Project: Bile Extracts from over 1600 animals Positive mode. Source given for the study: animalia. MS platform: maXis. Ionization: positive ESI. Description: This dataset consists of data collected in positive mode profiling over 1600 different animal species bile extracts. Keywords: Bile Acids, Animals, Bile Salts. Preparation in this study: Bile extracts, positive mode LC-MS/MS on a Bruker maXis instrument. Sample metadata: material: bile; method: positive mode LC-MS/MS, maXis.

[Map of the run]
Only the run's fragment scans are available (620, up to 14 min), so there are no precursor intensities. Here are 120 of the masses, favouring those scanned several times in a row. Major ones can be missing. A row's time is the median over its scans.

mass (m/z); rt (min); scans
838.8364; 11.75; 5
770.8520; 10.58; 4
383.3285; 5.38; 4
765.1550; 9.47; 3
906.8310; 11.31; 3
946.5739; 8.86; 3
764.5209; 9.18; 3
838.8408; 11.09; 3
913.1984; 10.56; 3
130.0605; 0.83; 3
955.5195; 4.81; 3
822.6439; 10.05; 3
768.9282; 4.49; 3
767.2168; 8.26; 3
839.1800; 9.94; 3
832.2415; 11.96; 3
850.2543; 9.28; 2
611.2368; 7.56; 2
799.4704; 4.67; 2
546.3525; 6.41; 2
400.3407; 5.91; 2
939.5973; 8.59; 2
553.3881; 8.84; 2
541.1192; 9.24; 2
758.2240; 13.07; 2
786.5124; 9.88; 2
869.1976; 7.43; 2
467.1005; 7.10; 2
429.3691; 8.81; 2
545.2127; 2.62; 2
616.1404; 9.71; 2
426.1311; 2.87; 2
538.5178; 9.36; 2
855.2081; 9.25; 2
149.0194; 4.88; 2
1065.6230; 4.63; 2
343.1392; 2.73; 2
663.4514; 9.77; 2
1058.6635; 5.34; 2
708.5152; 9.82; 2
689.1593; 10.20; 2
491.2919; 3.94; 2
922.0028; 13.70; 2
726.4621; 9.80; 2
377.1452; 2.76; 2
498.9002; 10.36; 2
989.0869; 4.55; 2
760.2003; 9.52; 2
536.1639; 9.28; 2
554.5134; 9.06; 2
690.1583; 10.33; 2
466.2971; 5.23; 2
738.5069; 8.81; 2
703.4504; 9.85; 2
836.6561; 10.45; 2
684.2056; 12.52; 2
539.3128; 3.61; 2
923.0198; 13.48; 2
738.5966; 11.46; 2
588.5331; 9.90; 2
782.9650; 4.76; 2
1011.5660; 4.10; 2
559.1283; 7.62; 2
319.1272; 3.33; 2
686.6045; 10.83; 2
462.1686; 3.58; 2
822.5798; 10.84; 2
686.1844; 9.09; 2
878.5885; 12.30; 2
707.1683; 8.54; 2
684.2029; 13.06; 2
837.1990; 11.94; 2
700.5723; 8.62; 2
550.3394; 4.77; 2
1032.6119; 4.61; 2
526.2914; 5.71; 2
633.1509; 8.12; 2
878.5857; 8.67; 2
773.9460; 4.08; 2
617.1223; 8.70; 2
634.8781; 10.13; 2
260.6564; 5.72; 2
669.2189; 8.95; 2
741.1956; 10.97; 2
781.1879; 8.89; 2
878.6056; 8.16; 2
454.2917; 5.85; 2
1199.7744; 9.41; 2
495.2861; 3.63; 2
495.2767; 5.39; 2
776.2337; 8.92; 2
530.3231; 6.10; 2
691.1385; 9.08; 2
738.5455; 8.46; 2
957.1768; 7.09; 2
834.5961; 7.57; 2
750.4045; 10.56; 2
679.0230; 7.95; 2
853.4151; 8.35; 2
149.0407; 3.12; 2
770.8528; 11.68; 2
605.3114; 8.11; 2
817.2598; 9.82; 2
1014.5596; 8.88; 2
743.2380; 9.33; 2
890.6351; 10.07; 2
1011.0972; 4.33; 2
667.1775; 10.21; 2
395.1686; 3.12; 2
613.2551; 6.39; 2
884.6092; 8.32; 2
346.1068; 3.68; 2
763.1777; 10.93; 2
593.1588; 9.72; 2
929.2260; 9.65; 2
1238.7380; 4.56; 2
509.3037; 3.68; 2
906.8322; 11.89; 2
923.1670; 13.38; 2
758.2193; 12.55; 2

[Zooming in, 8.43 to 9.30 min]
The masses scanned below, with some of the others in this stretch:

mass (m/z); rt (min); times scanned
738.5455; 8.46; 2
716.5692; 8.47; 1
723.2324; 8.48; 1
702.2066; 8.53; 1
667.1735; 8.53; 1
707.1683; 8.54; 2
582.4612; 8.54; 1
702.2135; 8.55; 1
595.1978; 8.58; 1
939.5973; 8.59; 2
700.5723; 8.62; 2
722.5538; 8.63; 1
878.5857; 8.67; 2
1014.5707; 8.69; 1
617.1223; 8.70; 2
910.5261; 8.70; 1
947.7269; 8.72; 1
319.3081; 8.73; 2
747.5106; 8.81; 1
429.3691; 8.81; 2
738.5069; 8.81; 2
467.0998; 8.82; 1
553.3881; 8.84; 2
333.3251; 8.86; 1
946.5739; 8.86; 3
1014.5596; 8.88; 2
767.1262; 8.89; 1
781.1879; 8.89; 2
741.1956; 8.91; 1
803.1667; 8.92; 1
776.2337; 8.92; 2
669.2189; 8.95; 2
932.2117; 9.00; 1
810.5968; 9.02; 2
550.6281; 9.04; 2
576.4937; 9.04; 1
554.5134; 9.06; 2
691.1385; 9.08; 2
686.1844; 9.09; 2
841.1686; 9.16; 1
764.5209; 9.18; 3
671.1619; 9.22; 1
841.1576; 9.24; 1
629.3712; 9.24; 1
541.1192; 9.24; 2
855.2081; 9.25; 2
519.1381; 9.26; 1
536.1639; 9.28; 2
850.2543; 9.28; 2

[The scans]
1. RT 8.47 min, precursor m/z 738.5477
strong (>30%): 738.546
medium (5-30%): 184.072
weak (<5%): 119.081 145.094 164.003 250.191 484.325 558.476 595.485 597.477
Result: Likely formula C42H76NO7P ([M+H]+, ion C42H77NO7P+). Class: Glycerophospholipids. A better scan would help confirm this.
Annotated peaks: m/z 738.546 C42H77NO7P+ (precursor) | m/z 595.485 C36H68O4P+ (loss of C6H9NO3) | m/z 184.072 C5H15NO4P+

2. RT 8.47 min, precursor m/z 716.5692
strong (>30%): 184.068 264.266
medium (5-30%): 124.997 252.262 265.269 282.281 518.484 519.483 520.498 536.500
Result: Likely the lipid HexCer 34:1;O3 (C40H77NO9, [M+H]+). A better scan would help confirm this.
Annotated peaks: m/z 536.500 C34H66NO3+ (loss of C6H12O6) | m/z 282.281 C18H36NO+ | m/z 264.266 C18H34N+

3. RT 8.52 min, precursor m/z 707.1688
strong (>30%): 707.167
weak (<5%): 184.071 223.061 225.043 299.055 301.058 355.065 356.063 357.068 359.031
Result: Reads as siloxane background ion. A better scan would help confirm this.

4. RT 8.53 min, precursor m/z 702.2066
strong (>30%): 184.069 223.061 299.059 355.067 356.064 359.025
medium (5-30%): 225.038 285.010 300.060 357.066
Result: Reads as siloxane background ion.

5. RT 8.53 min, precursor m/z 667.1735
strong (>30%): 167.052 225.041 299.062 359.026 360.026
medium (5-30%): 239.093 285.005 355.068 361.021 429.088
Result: Reads as siloxane background ion.

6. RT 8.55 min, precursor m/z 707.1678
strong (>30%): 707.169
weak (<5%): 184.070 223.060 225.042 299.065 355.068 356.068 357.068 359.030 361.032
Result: Reads as siloxane background ion.

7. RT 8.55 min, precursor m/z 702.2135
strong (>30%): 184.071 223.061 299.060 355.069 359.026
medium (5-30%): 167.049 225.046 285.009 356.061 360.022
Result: Reads as siloxane background ion.

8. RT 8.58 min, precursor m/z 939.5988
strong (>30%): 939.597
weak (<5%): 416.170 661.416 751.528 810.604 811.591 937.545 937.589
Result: Ion formula probably C51H88O13P+. A better scan would help confirm this.

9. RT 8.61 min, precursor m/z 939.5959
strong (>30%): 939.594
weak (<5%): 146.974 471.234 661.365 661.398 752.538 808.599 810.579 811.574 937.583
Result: Ion formula probably C51H88O13P+. A better scan would help confirm this.
Annotated peaks: m/z 939.594 C51H88O13P+ (precursor) | m/z 661.398 C37H57O10+ | m/z 661.365 C33H58O11P+

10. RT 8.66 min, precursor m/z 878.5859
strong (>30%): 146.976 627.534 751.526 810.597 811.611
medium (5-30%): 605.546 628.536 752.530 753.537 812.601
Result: Ion formula probably C47H86NNaO10P+. This ion alone may not settle the call.

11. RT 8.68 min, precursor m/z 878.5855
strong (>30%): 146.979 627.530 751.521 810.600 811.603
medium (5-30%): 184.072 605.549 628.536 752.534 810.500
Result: Ion formula probably C47H86NNaO10P+. This ion alone may not settle the call.

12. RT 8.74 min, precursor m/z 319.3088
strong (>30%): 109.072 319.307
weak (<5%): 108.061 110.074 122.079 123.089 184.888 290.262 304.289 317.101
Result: Ion formula probably C21H39N2+. A better scan would help confirm this.

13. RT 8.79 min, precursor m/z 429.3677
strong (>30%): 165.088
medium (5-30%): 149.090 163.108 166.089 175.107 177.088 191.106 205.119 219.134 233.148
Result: Ion formula C29H49O2+; adduct and structure open. A better scan would help confirm this. Much of the strong signal is not assigned to this ion.

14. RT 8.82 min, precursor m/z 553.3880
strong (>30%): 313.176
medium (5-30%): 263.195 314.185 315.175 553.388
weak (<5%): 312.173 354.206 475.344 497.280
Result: Likely formula C30H58O5S ([M+Na]+, ion C30H58NaO5S+). Much of the strong signal is not assigned to this ion.

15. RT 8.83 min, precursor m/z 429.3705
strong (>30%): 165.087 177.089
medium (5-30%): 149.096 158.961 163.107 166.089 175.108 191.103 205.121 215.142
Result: Ion formula C29H49O2+; adduct and structure open. Much of the strong signal is not assigned to this ion.

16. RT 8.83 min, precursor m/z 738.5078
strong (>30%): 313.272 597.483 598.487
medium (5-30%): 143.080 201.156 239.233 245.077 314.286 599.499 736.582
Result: Ion formula C41H73NO8P+; adduct and structure open. Class: Glycerophospholipids.
Annotated peaks: m/z 314.286 C22H36N+ | m/z 313.272 C19H37O3+ | m/z 245.077 C7H18O7P+

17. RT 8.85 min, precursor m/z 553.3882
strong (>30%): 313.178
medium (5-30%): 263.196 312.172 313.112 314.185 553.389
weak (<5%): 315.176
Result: Likely formula C30H58O5S ([M+Na]+, ion C30H58NaO5S+).
Structure candidates for C30H58O5S [M+Na]+, most likely first: Didodecyl 3,3'-sulphinylbispropionate, CCCCCCCCCCCCOC(=O)CC[S+]([O-])CCC(=O)OCCCCCCCCCCCC: 0.37 | not listed: 0.63
Annotated peaks: m/z 553.389 C30H58NaO5S+ (precursor) | m/z 313.178 C15H30NaO3S+ | m/z 263.196 C15H28NaO2+

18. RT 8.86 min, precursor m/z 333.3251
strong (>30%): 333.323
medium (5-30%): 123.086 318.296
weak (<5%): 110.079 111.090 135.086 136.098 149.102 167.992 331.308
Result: Ion formula probably C22H41N2+.

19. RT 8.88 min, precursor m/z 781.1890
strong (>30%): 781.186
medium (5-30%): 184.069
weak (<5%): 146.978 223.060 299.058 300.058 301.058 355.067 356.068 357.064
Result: Reads as siloxane background ion. A better scan would help confirm this.

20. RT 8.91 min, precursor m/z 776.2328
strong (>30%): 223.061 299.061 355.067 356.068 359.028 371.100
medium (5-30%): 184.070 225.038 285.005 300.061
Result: Reads as siloxane background ion.

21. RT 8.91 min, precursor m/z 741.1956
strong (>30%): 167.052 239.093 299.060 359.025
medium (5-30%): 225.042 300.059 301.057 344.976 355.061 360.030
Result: Reads as siloxane background ion. A better scan would help confirm this.

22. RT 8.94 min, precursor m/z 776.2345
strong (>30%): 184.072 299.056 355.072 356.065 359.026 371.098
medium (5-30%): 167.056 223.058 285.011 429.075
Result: Reads as siloxane background ion.

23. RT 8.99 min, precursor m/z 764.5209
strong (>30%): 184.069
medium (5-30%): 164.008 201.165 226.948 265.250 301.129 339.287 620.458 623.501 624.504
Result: Ion formula C43H75NO8P+; adduct and structure open.

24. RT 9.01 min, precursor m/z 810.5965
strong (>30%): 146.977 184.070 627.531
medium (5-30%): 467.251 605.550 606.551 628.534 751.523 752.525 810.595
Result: Ion formula C46H85NO8P+; adduct and structure open. A better scan would help confirm this.

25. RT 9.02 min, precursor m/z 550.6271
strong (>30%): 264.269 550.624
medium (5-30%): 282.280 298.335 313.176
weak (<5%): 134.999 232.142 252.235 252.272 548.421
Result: Ion formula probably C38H80N+.

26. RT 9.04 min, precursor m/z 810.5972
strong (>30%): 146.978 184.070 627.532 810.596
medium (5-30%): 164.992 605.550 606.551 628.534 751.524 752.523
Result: Ion formula C46H85NO8P+; adduct and structure open. Class: Glycerophospholipids. A better scan would help confirm this.
Annotated peaks: m/z 752.523 C42H75NO8P+ (loss of C4H10) | m/z 751.524 C43H76O8P+ (loss of C3H9N) | m/z 627.532 C41H71O4+ (loss of C5H14NO4P) | m/z 605.550 C39H73O4+

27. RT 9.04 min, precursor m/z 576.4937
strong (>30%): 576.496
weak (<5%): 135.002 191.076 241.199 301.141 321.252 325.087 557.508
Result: Ion formula C34H67NNaO4+; adduct and structure open. This ion alone may not settle the call.

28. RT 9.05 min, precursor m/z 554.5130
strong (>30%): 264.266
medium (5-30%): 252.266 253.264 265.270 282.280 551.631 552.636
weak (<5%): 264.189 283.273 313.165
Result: A weak lead: Cer 34:1;O3, C34H67NO4, [M+H]+.
Annotated peaks: m/z 282.280 C18H36NO+ | m/z 264.266 C18H34N+ | m/z 252.266 C17H34N+

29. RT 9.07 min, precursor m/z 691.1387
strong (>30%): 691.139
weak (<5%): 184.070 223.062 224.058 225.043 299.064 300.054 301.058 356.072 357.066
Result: Reads as inorganic or metal-containing ion. A better scan would help confirm this.

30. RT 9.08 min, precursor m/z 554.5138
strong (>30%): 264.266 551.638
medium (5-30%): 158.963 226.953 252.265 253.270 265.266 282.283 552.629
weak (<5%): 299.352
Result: Ion formula probably C34H68NO4+. This ion alone may not settle the call.
Annotated peaks: m/z 264.266 C18H34N+

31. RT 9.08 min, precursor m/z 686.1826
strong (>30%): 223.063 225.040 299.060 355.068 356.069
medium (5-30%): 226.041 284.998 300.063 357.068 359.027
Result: Reads as siloxane background ion.

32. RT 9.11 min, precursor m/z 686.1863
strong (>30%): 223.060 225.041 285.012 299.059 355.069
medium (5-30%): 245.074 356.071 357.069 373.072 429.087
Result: Reads as siloxane background ion.

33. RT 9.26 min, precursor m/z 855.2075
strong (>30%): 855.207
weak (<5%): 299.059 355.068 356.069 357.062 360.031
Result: Reads as siloxane background ion.

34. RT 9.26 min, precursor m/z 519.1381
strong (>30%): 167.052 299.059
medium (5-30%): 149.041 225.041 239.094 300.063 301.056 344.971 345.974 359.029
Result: Reads as siloxane background ion.

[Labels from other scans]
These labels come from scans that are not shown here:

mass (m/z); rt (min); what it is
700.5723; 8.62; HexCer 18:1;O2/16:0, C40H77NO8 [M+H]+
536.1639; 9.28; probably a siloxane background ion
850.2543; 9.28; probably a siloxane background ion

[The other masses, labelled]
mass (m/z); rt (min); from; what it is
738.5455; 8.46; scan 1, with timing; probably C42H76NO7P [M+H]+, though it may just be [M+Na]+ of the molecule that gives 716.5692 (likely HexCer 34:1;O3)
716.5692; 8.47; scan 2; likely HexCer 34:1;O3, C40H77NO9 [M+H]+
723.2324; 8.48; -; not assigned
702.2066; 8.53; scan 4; probably a siloxane background ion
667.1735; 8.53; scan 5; probably a siloxane background ion
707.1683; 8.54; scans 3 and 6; probably a siloxane background ion
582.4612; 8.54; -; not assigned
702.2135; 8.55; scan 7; probably a siloxane background ion
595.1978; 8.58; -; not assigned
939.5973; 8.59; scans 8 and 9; tentatively C51H88O13P+
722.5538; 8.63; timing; probably [M+Na]+ of the molecule that gives 700.5723 (HexCer 18:1;O2/16:0)
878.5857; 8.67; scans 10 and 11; tentatively C47H86NNaO10P+
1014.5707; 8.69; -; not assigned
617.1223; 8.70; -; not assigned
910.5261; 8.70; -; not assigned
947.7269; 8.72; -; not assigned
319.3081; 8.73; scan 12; tentatively C21H39N2+
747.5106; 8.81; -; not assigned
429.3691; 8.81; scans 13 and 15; probably C29H49O2+ (the spectrum may be mixed)
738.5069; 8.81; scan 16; C41H73NO8P+
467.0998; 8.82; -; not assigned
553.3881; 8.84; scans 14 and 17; probably C30H58O5S [M+Na]+ (the spectrum may be mixed)
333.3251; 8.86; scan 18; tentatively C22H41N2+
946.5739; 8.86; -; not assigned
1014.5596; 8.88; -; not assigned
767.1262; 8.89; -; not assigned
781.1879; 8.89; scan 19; probably a siloxane background ion
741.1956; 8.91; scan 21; probably a siloxane background ion
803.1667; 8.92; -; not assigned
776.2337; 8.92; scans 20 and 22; probably a siloxane background ion
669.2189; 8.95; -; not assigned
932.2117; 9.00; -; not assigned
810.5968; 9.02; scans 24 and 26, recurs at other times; probably C46H85NO8P+ (perhaps background, or a peak's tail)
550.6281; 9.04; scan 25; tentatively C38H80N+
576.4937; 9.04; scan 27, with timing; probably [M+Na]+ of the molecule that gives 554.5134 (tentatively Cer 34:1;O3)
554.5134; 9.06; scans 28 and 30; tentatively Cer 34:1;O3, C34H67NO4 [M+H]+
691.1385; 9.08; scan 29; probably an inorganic or metal-containing ion
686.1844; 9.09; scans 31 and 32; probably a siloxane background ion
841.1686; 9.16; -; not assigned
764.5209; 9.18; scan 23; probably C43H75NO8P+
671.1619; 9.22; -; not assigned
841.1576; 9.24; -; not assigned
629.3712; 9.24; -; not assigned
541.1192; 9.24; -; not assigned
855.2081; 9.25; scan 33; probably a siloxane background ion
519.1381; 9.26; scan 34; probably a siloxane background ion

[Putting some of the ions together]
- At 8.62 min, 2 masses probably come from one molecule, HexCer 18:1;O2/16:0 (C40H77NO8): 700.5723 [M+H]+ and 722.5538 [M+Na]+.
- At 9.06 min, 2 masses probably come from one molecule, tentatively Cer 34:1;O3 (C34H67NO4): 554.5134 [M+H]+ and 576.4937 [M+Na]+.